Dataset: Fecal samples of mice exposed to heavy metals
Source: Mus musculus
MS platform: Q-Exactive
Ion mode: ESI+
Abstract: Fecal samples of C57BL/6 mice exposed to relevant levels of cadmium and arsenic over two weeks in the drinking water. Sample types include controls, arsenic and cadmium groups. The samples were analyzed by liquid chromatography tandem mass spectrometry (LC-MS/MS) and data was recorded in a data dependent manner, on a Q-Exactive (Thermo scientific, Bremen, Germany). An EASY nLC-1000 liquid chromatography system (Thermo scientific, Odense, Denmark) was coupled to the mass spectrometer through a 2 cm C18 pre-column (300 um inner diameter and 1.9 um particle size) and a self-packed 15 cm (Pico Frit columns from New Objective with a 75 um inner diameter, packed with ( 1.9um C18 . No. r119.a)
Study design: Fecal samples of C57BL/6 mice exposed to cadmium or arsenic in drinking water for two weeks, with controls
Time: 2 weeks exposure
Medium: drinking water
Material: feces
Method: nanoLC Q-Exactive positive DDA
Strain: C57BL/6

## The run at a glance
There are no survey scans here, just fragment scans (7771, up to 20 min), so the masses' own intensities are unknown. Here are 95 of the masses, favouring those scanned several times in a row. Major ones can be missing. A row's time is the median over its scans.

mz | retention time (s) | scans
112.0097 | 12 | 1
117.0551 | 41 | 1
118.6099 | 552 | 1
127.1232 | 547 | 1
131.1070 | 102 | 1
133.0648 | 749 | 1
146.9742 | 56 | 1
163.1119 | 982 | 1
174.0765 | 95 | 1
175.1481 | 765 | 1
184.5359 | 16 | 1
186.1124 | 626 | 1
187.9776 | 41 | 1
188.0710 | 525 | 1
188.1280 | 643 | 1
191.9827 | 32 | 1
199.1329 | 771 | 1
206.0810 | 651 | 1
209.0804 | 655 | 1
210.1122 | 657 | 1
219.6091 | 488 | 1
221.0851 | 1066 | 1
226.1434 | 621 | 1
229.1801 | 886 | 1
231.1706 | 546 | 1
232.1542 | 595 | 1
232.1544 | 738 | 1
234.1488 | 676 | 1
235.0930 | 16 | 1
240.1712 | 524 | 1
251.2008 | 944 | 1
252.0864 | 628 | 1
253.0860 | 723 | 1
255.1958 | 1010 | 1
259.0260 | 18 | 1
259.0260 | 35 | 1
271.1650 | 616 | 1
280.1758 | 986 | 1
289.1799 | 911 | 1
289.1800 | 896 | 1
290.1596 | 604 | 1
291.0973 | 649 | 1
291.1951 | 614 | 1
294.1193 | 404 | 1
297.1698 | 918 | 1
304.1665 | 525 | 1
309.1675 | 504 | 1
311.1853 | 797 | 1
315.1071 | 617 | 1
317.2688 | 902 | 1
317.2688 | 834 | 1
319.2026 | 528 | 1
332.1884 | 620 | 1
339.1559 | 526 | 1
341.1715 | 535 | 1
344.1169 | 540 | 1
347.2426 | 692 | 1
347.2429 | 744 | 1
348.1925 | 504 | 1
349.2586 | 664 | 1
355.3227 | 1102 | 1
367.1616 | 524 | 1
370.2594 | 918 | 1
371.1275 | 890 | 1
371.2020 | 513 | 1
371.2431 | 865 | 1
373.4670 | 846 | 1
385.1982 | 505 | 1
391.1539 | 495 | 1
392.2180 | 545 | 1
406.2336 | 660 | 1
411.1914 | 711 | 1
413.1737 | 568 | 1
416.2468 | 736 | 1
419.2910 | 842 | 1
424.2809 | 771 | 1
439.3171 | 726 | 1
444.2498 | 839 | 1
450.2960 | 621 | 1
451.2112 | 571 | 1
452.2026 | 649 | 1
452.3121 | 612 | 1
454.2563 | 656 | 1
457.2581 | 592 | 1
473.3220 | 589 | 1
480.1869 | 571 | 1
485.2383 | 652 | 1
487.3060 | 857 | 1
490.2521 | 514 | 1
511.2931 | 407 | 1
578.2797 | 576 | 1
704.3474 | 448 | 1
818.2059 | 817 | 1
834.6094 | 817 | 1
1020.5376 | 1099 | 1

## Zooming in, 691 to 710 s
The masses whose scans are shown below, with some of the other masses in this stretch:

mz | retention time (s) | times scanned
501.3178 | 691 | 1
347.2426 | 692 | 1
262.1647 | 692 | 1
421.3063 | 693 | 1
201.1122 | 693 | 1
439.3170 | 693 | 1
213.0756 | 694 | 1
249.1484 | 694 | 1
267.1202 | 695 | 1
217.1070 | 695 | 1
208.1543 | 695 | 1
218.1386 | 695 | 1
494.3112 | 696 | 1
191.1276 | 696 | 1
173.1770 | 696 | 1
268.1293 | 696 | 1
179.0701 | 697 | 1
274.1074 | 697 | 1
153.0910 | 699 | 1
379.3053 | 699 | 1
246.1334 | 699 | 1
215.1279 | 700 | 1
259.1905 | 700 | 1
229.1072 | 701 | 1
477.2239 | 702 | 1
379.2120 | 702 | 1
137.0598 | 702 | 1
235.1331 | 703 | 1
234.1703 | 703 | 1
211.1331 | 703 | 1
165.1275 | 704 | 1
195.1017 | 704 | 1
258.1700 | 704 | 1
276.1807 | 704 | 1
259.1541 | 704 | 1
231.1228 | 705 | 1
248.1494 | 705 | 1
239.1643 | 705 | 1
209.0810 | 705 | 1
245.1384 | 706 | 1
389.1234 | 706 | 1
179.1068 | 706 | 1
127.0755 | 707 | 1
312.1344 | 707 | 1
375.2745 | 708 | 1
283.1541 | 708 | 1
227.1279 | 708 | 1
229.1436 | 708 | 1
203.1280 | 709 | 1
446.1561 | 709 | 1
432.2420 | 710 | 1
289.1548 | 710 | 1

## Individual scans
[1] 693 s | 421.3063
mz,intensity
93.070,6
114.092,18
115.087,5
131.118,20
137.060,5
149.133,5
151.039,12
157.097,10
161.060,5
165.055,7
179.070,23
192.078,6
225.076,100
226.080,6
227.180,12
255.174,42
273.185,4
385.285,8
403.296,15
Tentative composition C24H41N2O4+. Another ion of the same compound would help confirm this. Some main peaks are unassigned, so the spectrum may be mixed.

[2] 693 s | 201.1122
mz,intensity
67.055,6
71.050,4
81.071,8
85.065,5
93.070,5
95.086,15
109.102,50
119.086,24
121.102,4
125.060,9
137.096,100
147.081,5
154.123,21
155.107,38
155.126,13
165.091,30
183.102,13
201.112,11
C10H17O4+; most likely C10H16O4 as [M+H]+. No structure assigned. Confidence 0.70.
Peaks:
  201.112: C10H17O4+ precursor
  183.102: C10H15O3+ (H2O lost)
  165.091: C10H13O2+ (2 H2O lost)
  155.107: C9H15O2+ (CH2O2 lost)
  147.081: C10H11O+ (3 H2O lost)
  137.096: C9H13O+ (CH2O2 + H2O lost)
  125.060: C7H9O2+ (C3H8O2 lost)
  121.102: C9H13+ (CH4O4 lost)
  119.086: C9H11+
  109.102: C8H13+ (C2H4O4 lost)
  95.086: C7H11+
  93.070: C7H9+
  85.065: C5H9O+
  81.071: C6H9+
  71.050: C4H7O+
  67.055: C5H7+

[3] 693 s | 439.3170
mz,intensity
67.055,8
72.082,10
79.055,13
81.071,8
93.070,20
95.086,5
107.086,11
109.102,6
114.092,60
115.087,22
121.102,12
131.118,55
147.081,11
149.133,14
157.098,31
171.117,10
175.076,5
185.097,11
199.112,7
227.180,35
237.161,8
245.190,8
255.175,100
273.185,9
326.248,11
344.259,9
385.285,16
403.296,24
C24H43N2O5+; most likely C24H42N2O5 as [M+H]+. No structure assigned. Confidence 0.86.
Peaks:
  403.296: C24H39N2O3+ (2 H2O lost)
  385.285: C24H37N2O2+ (3 H2O lost)
  344.259: C22H34NO2+
  326.248: C22H32NO+
  245.190: C17H25O+
  237.161: C13H21N2O2+
  227.180: C17H23+
  199.112: C14H15O+
  185.097: C13H13O+
  175.076: C11H11O2+
  171.117: C13H15+
  157.098: C7H13N2O2+
  149.133: C11H17+
  147.081: C10H11O+
  131.118: C6H15N2O+
  121.102: C9H13+
  115.087: C5H11N2O+
  114.092: C6H12NO+
  109.102: C8H13+
  107.086: C8H11+
  95.086: C7H11+
  93.070: C7H9+
  81.071: C6H9+
  79.055: C6H7+
  72.082: C4H10N+
  67.055: C5H7+

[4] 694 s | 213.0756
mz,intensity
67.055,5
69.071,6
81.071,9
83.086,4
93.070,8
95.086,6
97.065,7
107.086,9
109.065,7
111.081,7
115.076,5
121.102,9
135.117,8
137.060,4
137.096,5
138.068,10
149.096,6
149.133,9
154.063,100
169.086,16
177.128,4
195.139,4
Tentatively 3,4,5-Trimethoxybenzoic acid, COc1cc(C(=O)O)cc(OC)c1OC or a related isomer (C10H12O5, [M+H]+). Confidence 0.63. Likely class: Benzene and substituted derivatives.
Peaks:
  169.086: C9H13O3+ (CO2 lost)
  154.063: C8H10O3+•
  138.068: C8H10O2+•
  137.060: C8H9O2+ (C2H4O3 lost)
  115.076: C6H11O2+ (C4H2O3 lost)
  111.081: C7H11O+
  109.065: C7H9O+
  107.086: C8H11+
  97.065: C6H9O+
  95.086: C7H11+
  93.070: C7H9+
  83.086: C6H11+
  81.071: C6H9+
  69.071: C5H9+
  67.055: C5H7+
Possible structures for C10H12O5 [M+H]+ (probability):
  3,4,5-Trimethoxybenzoic acid, COc1cc(C(=O)O)cc(OC)c1OC 0.21
  other 0.79

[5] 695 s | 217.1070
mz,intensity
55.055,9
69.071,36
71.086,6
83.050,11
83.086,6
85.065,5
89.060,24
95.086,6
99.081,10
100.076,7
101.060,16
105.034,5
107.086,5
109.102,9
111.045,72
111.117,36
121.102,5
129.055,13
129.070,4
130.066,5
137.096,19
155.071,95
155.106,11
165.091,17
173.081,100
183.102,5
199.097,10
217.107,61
C10H17O5+; most likely C10H16O5 as [M+H]+. No structure assigned. Confidence 0.78.
Peaks:
  217.107: C10H17O5+ precursor
  199.097: C10H15O4+ (H2O lost)
  173.081: C8H13O4+ (C2H4O lost)
  155.106: C9H15O2+ (CH2O3 lost)
  155.071: C8H11O3+ (C2H6O2 lost)
  137.096: C9H13O+ (CH4O4 lost)
  129.055: C6H9O3+ (C4H8O2 lost)
  121.102: C9H13+ (CH4O5 lost)
  111.117: C8H15+
  111.045: C6H7O2+
  109.102: C8H13+
  107.086: C8H11+
  105.034: C7H5O+
  101.060: C5H9O2+
  99.081: C6H11O+
  95.086: C7H11+
  89.060: C4H9O2+
  85.065: C5H9O+
  83.086: C6H11+
  83.050: C5H7O+
  71.086: C5H11+
  69.071: C5H9+
  55.055: C4H7+
Possible structures (probability):
  Lactone G (AA-DEG), O=C1CCCCC(=O)OCCOCCO1 as [M+H]+ 0.12
  bis(2-hydroxyethyl) hexanedioate, O=C(CCCCC(=O)OCCO)OCCO as [M+H-H2O]+ 0.05
  6-[2-(2-hydroxyethoxy)ethoxy]-6-oxohexanoic acid, O=C(O)CCCCC(=O)OCCOCCO as [M+H-H2O]+ 0.04
  other 0.79

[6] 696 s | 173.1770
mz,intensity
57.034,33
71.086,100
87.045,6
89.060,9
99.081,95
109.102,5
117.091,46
No formula scored well. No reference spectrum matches.

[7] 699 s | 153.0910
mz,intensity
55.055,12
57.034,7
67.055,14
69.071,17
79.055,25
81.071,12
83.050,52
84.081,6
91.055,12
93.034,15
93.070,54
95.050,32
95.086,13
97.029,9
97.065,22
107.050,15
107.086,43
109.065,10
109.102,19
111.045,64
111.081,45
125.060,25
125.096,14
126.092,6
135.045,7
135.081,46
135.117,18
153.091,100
Tentative composition C9H13O2+. Confidence 0.78.
Peaks:
  153.091: C9H13O2+ precursor
  135.081: C9H11O+ (H2O lost)
  125.096: C8H13O+ (CO lost)
  125.060: C7H9O2+ (C2H4 lost)
  111.081: C7H11O+ (C2H2O lost)
  111.045: C6H7O2+ (C3H6 lost)
  109.102: C8H13+ (CO2 lost)
  109.065: C7H9O+ (C2H4O lost)
  107.086: C8H11+ (CH2O2 lost)
  107.050: C7H7O+ (C2H6O lost)
  97.065: C6H9O+ (C3H4O lost)
  97.029: C5H5O2+ (C4H8 lost)
  95.086: C7H11+ (C2H2O2 lost)
  95.050: C6H7O+ (C3H6O lost)
  93.070: C7H9+ (C2H4O2 lost)
  93.034: C6H5O+ (C3H8O lost)
  91.055: C7H7+ (C2H6O2 lost)
  83.050: C5H7O+ (C4H6O lost)
  81.071: C6H9+ (C3H4O2 lost)
  79.055: C6H7+ (C3H6O2 lost)
  69.071: C5H9+ (C4H4O2 lost)
  67.055: C5H7+ (C4H6O2 lost)
  57.034: C3H5O+ (C6H8O lost)
  55.055: C4H7+ (C5H6O2 lost)

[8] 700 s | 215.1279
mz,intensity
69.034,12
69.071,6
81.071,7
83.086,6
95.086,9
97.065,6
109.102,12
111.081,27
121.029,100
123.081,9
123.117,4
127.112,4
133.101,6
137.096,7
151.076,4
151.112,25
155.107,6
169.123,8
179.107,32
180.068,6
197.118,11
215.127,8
C11H19O4+; most likely C11H18O4 as [M+H]+. No structure assigned. Confidence 0.98.
Peaks:
  215.127: C11H19O4+ precursor
  197.118: C11H17O3+ (H2O lost)
  179.107: C11H15O2+ (2 H2O lost)
  169.123: C10H17O2+ (CH2O2 lost)
  155.107: C9H15O2+ (C2H4O2 lost)
  151.112: C10H15O+ (CH2O2 + H2O lost)
  151.076: C9H11O2+
  137.096: C9H13O+ (C2H6O3 lost)
  133.101: C10H13+
  127.112: C8H15O+ (C3H4O3 lost)
  123.117: C9H15+ (C2H4O4 lost)
  123.081: C8H11O+ (C3H8O3 lost)
  111.081: C7H11O+
  109.102: C8H13+
  97.065: C6H9O+
  95.086: C7H11+
  83.086: C6H11+
  81.071: C6H9+
  69.071: C5H9+
  69.034: C4H5O+

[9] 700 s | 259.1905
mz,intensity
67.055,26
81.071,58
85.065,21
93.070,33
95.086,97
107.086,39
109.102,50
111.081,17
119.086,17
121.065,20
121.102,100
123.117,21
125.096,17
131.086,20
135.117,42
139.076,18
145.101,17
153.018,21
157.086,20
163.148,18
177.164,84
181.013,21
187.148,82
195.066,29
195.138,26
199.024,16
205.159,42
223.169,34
C14H27O4+; most likely C14H26O4 as [M+H]+. No structure assigned. Confidence 0.86.
Peaks:
  223.169: C14H23O2+ (2 H2O lost)
  205.159: C14H21O+ (3 H2O lost)
  195.138: C12H19O2+
  187.148: C14H19+
  177.164: C13H21+
  163.148: C12H19+
  157.086: C8H13O3+
  145.101: C11H13+
  139.076: C8H11O2+
  135.117: C10H15+
  131.086: C10H11+
  125.096: C8H13O+
  123.117: C9H15+
  121.102: C9H13+
  121.065: C8H9O+
  119.086: C9H11+
  111.081: C7H11O+
  109.102: C8H13+
  107.086: C8H11+
  95.086: C7H11+
  93.070: C7H9+
  85.065: C5H9O+
  81.071: C6H9+
  67.055: C5H7+

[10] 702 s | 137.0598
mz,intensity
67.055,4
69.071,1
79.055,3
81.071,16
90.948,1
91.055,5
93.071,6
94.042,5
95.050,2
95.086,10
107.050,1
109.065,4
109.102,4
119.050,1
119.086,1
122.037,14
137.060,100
C8H9O2+; most likely C8H8O2 as [M+H]+. No structure assigned. Confidence 0.81.
Peaks:
  137.060: C8H9O2+ precursor
  122.037: C7H6O2+•
  119.050: C8H7O+ (H2O lost)
  109.065: C7H9O+ (CO lost)
  107.050: C7H7O+ (CH2O lost)
  95.050: C6H7O+ (C2H2O lost)
  94.042: C6H6O+•
  93.071: C7H9+ (CO2 lost)
  91.055: C7H7+ (CH2O2 lost)
  81.071: C6H9+ (C2O2 lost)
  79.055: C6H7+ (C2H2O2 lost)
  67.055: C5H7+ (C3H2O2 lost)

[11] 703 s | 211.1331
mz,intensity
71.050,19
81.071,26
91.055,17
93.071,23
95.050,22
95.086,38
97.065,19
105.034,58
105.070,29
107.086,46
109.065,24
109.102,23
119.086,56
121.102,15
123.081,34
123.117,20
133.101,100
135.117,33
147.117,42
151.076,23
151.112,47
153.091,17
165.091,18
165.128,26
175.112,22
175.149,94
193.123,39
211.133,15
C12H19O3+; most likely C12H18O3 as [M+H]+. No structure assigned. Confidence 0.76.
Peaks:
  211.133: C12H19O3+ precursor
  193.123: C12H17O2+ (H2O lost)
  175.112: C12H15O+ (2 H2O lost)
  165.128: C11H17O+ (CH2O2 lost)
  165.091: C10H13O2+ (C2H6O lost)
  153.091: C9H13O2+ (C3H6O lost)
  151.112: C10H15O+ (C2H4O2 lost)
  151.076: C9H11O2+ (C3H8O lost)
  147.117: C11H15+ (CH2O2 + H2O lost)
  135.117: C10H15+ (C2H4O3 lost)
  133.101: C10H13+ (C2H6O3 lost)
  123.117: C9H15+ (C3H4O3 lost)
  123.081: C8H11O+ (C4H8O2 lost)
  121.102: C9H13+ (C3H6O3 lost)
  119.086: C9H11+ (C3H8O3 lost)
  109.102: C8H13+
  109.065: C7H9O+
  107.086: C8H11+
  105.070: C8H9+
  105.034: C7H5O+
  97.065: C6H9O+
  95.086: C7H11+
  95.050: C6H7O+
  93.071: C7H9+
  91.055: C7H7+
  81.071: C6H9+
  71.050: C4H7O+

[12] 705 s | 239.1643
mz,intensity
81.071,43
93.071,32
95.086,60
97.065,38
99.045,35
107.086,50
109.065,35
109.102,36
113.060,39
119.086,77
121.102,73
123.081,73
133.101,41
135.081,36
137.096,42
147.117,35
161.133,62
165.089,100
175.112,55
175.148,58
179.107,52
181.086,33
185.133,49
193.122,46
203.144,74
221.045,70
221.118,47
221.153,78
C14H23O3+; most likely C14H22O3 as [M+H]+. No structure assigned. Confidence 0.85.
Peaks:
  203.144: C14H19O+ (2 H2O lost)
  185.133: C14H17+ (3 H2O lost)
  181.086: C10H13O3+ (C4H10 lost)
  179.107: C11H15O2+ (C3H8O lost)
  175.148: C13H19+ (CH2O2 + H2O lost)
  175.112: C12H15O+
  161.133: C12H17+ (C2H6O3 lost)
  147.117: C11H15+ (C3H8O3 lost)
  137.096: C9H13O+
  135.081: C9H11O+
  133.101: C10H13+
  123.081: C8H11O+
  121.102: C9H13+
  119.086: C9H11+
  113.060: C6H9O2+
  109.102: C8H13+
  109.065: C7H9O+
  107.086: C8H11+
  99.045: C5H7O2+
  97.065: C6H9O+
  95.086: C7H11+
  93.071: C7H9+
  81.071: C6H9+

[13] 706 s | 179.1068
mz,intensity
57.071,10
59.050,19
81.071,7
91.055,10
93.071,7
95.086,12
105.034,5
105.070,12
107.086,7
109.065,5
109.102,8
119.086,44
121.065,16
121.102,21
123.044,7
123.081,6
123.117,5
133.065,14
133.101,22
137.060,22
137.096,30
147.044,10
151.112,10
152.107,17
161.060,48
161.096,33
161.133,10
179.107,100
C11H15O2+; most likely C11H14O2 as [M+H]+. No structure assigned. Confidence 0.82.
Peaks:
  179.107: C11H15O2+ precursor
  161.096: C11H13O+ (H2O lost)
  151.112: C10H15O+ (CO lost)
  137.096: C9H13O+ (C2H2O lost)
  137.060: C8H9O2+ (C3H6 lost)
  133.101: C10H13+ (CH2O2 lost)
  133.065: C9H9O+ (C2H6O lost)
  123.117: C9H15+ (C2O2 lost)
  123.081: C8H11O+ (C3H4O lost)
  123.044: C7H7O2+ (C4H8 lost)
  121.102: C9H13+ (C2H2O2 lost)
  121.065: C8H9O+ (C3H6O lost)
  119.086: C9H11+ (C2H4O2 lost)
  109.102: C8H13+ (C3H2O2 lost)
  109.065: C7H9O+ (C4H6O lost)
  107.086: C8H11+ (C3H4O2 lost)
  105.070: C8H9+ (C3H6O2 lost)
  105.034: C7H5O+ (C4H10O lost)
  95.086: C7H11+ (C4H4O2 lost)
  93.071: C7H9+ (C4H6O2 lost)
  91.055: C7H7+ (C4H8O2 lost)
  81.071: C6H9+ (C5H6O2 lost)
  59.050: C3H7O+
  57.071: C4H9+

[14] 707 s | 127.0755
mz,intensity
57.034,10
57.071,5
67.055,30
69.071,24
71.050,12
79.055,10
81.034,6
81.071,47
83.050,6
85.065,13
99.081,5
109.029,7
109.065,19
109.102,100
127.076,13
C7H11O2+; most likely C7H10O2 as [M+H]+. No structure assigned. Confidence 0.88.
Peaks:
  127.076: C7H11O2+ precursor
  109.065: C7H9O+ (H2O lost)
  99.081: C6H11O+ (CO lost)
  85.065: C5H9O+ (C2H2O lost)
  83.050: C5H7O+ (C2H4O lost)
  81.071: C6H9+ (CH2O2 lost)
  81.034: C5H5O+ (C2H6O lost)
  79.055: C6H7+ (CH4O2 lost)
  71.050: C4H7O+ (C3H4O lost)
  69.071: C5H9+ (C2H2O2 lost)
  67.055: C5H7+ (C2H4O2 lost)
  57.071: C4H9+ (C3H2O2 lost)
  57.034: C3H5O+ (C4H6O lost)

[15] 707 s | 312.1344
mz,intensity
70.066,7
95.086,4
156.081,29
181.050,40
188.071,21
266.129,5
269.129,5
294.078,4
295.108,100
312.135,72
C17H18N3O3+; most likely C17H17N3O3 as [M+H]+. No structure assigned. Confidence 0.87.
Peaks:
  312.135: C17H18N3O3+ precursor
  295.108: C17H15N2O3+ (NH3 lost)
  269.129: C16H17N2O2+ (HNCO lost)
  266.129: C16H16N3O+ (CH2O2 lost)
  188.071: C11H10NO2+
  181.050: C7H7N3O3+•
  156.081: C11H10N+
  95.086: C7H11+
  70.066: C4H8N+

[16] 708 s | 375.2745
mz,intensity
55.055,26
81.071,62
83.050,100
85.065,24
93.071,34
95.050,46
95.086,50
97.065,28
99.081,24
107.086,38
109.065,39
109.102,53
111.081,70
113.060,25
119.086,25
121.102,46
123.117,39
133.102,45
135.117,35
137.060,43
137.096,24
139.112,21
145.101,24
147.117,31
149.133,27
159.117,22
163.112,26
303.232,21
C20H39O6+; most likely C20H38O6 as [M+H]+. No structure assigned. Confidence 0.80.
Peaks:
  303.232: C20H31O2+
  163.112: C11H15O+
  159.117: C12H15+
  149.133: C11H17+
  147.117: C11H15+
  145.101: C11H13+
  139.112: C9H15O+
  137.096: C9H13O+
  137.060: C8H9O2+
  135.117: C10H15+
  133.102: C10H13+
  123.117: C9H15+
  121.102: C9H13+
  119.086: C9H11+
  113.060: C6H9O2+
  111.081: C7H11O+
  109.102: C8H13+
  109.065: C7H9O+
  107.086: C8H11+
  99.081: C6H11O+
  97.065: C6H9O+
  95.086: C7H11+
  95.050: C6H7O+
  93.071: C7H9+
  85.065: C5H9O+
  83.050: C5H7O+
  81.071: C6H9+
  55.055: C4H7+

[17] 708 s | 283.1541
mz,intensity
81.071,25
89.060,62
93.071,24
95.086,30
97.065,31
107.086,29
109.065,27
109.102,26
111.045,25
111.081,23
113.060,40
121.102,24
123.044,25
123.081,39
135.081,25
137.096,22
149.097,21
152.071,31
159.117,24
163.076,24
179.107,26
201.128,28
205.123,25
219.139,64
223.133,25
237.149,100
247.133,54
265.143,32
Composition C15H23O5+; not identified further. Confidence 1.00.
Peaks:
  247.133: C15H19O3+ (2 H2O lost)
  237.149: C14H21O3+ (CH2O2 lost)
  223.133: C13H19O3+ (C2H4O2 lost)
  219.139: C14H19O2+ (CH2O2 + H2O lost)
  205.123: C13H17O2+ (C2H6O3 lost)
  201.128: C14H17O+
  179.107: C11H15O2+
  163.076: C10H11O2+
  159.117: C12H15+
  149.097: C10H13O+
  137.096: C9H13O+
  135.081: C9H11O+
  123.081: C8H11O+
  123.044: C7H7O2+
  121.102: C9H13+
  113.060: C6H9O2+
  111.081: C7H11O+
  111.045: C6H7O2+
  109.102: C8H13+
  109.065: C7H9O+
  107.086: C8H11+
  97.065: C6H9O+
  95.086: C7H11+
  93.071: C7H9+
  89.060: C4H9O2+
  81.071: C6H9+

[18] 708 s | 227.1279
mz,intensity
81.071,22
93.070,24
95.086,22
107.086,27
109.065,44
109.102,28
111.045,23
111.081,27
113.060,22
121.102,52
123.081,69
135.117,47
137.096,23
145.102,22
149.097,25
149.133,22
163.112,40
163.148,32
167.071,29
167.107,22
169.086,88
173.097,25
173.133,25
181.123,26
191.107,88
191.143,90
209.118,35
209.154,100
C12H19O4+; most likely C12H18O4 as [M+H]+. No structure assigned. Confidence 0.76.
Peaks:
  209.118: C12H17O3+ (H2O lost)
  191.107: C12H15O2+ (2 H2O lost)
  181.123: C11H17O2+ (CH2O2 lost)
  173.097: C12H13O+ (3 H2O lost)
  169.086: C9H13O3+ (C3H6O lost)
  167.107: C10H15O2+ (C2H4O2 lost)
  167.071: C9H11O3+ (C3H8O lost)
  163.112: C11H15O+ (CH2O2 + H2O lost)
  149.133: C11H17+ (CH2O4 lost)
  149.097: C10H13O+ (C2H6O3 lost)
  145.102: C11H13+
  137.096: C9H13O+ (C3H6O3 lost)
  135.117: C10H15+ (C2H4O4 lost)
  123.081: C8H11O+
  121.102: C9H13+
  113.060: C6H9O2+
  111.081: C7H11O+
  111.045: C6H7O2+
  109.102: C8H13+
  109.065: C7H9O+
  107.086: C8H11+
  95.086: C7H11+
  93.070: C7H9+
  81.071: C6H9+

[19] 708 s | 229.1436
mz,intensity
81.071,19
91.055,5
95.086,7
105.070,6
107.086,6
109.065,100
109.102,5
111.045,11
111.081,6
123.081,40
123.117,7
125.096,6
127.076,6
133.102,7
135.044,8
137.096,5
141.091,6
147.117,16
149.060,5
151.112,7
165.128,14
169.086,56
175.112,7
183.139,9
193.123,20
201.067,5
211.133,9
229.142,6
C12H21O4+; most likely C12H20O4 as [M+H]+. No structure assigned. Confidence 0.94.
Peaks:
  229.142: C12H21O4+ precursor
  211.133: C12H19O3+ (H2O lost)
  193.123: C12H17O2+ (2 H2O lost)
  183.139: C11H19O2+ (CH2O2 lost)
  175.112: C12H15O+ (3 H2O lost)
  169.086: C9H13O3+ (C3H8O lost)
  165.128: C11H17O+ (CH2O2 + H2O lost)
  151.112: C10H15O+ (C2H6O3 lost)
  149.060: C9H9O2+
  147.117: C11H15+
  141.091: C8H13O2+ (C4H8O2 lost)
  137.096: C9H13O+ (C3H8O3 lost)
  133.102: C10H13+
  127.076: C7H11O2+
  125.096: C8H13O+
  123.117: C9H15+
  123.081: C8H11O+
  111.081: C7H11O+
  111.045: C6H7O2+
  109.102: C8H13+
  109.065: C7H9O+
  107.086: C8H11+
  105.070: C8H9+
  95.086: C7H11+
  91.055: C7H7+
  81.071: C6H9+

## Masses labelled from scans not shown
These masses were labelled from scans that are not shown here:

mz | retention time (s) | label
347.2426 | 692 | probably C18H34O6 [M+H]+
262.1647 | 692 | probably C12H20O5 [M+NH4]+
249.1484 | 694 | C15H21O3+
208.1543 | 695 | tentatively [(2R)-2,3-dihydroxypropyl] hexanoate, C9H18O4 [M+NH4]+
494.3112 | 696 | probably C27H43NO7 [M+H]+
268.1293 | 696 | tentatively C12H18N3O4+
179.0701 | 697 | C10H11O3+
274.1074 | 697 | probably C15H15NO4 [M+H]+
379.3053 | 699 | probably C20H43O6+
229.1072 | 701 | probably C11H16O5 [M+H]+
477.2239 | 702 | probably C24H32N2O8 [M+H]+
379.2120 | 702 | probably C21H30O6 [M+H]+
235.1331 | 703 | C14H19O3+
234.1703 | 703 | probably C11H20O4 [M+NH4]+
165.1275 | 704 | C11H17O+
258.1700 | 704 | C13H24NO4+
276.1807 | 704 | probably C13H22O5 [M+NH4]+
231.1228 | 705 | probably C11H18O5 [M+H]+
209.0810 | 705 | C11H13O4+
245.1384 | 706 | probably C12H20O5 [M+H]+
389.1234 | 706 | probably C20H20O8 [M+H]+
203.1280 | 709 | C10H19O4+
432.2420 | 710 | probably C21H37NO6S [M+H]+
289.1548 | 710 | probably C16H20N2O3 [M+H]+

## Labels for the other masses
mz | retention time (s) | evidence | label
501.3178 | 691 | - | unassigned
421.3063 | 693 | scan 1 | tentatively C24H41N2O4+ (the spectrum may be mixed)
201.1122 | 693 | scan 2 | probably C10H16O4 [M+H]+
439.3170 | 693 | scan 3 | probably C24H42N2O5 [M+H]+
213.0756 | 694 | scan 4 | tentatively 3,4,5-Trimethoxybenzoic acid or an isomer, C10H12O5 [M+H]+
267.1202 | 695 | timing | probably [M+Na]+ of the molecule that gives 262.1647 (C12H20O5)
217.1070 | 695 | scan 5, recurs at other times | probably C10H16O5 [M+H]+ (perhaps background, or a peak's tail)
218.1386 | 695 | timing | probably [M+NH4]+ of the molecule that gives 201.1122 (C10H16O4)
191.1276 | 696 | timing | probably [M+H]+ of the molecule that gives 208.1543 (tentatively [(2R)-2,3-dihydroxypropyl] hexanoate)
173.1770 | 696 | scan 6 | unassigned
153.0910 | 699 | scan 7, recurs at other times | tentatively C9H13O2+ (perhaps background, or a peak's tail)
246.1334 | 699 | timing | probably [M+NH4]+ of the molecule that gives 229.1072 (C11H16O5)
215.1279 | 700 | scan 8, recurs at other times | probably C11H18O4 [M+H]+ (perhaps background, or a peak's tail)
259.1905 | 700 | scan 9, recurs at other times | probably C14H26O4 [M+H]+ (perhaps background, or a peak's tail)
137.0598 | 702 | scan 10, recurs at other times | probably C8H8O2 [M+H]+ (perhaps background, or a peak's tail)
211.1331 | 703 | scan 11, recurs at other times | probably C12H18O3 [M+H]+ (perhaps background, or a peak's tail)
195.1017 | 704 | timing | probably [M+H-2H2O]+ of the molecule that gives 231.1228 (C11H18O5)
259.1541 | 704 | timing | probably [M+H]+ of the molecule that gives 276.1807 (C13H22O5)
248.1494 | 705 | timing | probably [M+NH4]+ of the molecule that gives 231.1228 (C11H18O5)
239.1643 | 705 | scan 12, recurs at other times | probably C14H22O3 [M+H]+ (perhaps background, or a peak's tail)
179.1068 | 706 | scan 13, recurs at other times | probably C11H14O2 [M+H]+ (perhaps background, or a peak's tail)
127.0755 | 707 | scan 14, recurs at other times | probably C7H10O2 [M+H]+ (perhaps background, or a peak's tail)
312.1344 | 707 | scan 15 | probably C17H17N3O3 [M+H]+
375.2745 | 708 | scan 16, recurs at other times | probably C20H38O6 [M+H]+ (perhaps background, or a peak's tail)
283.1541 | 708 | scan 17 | C15H23O5+
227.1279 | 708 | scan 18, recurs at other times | probably C12H18O4 [M+H]+ (perhaps background, or a peak's tail)
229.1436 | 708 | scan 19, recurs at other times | probably C12H20O4 [M+H]+ (perhaps background, or a peak's tail)
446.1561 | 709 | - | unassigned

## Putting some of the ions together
- At 692 s, 2 masses probably come from one molecule, C12H20O5: 262.1647 [M+NH4]+ and 267.1202 [M+Na]+.
- At 693 s, 2 masses probably come from one molecule, C10H16O4: 201.1122 [M+H]+ and 218.1386 [M+NH4]+.
- At 695 s, 2 masses probably come from one molecule, tentatively [(2R)-2,3-dihydroxypropyl] hexanoate (C9H18O4): 208.1543 [M+NH4]+ and 191.1276 [M+H]+.
- At 701 s, 2 masses probably come from one molecule, C11H16O5: 229.1072 [M+H]+ and 246.1334 [M+NH4]+.
- At 704 s, 2 masses probably come from one molecule, C13H22O5: 276.1807 [M+NH4]+ and 259.1541 [M+H]+.
- At 705 s, 3 masses probably come from one molecule, C11H18O5: 231.1228 [M+H]+, 248.1494 [M+NH4]+ and 195.1017 [M+H-2H2O]+.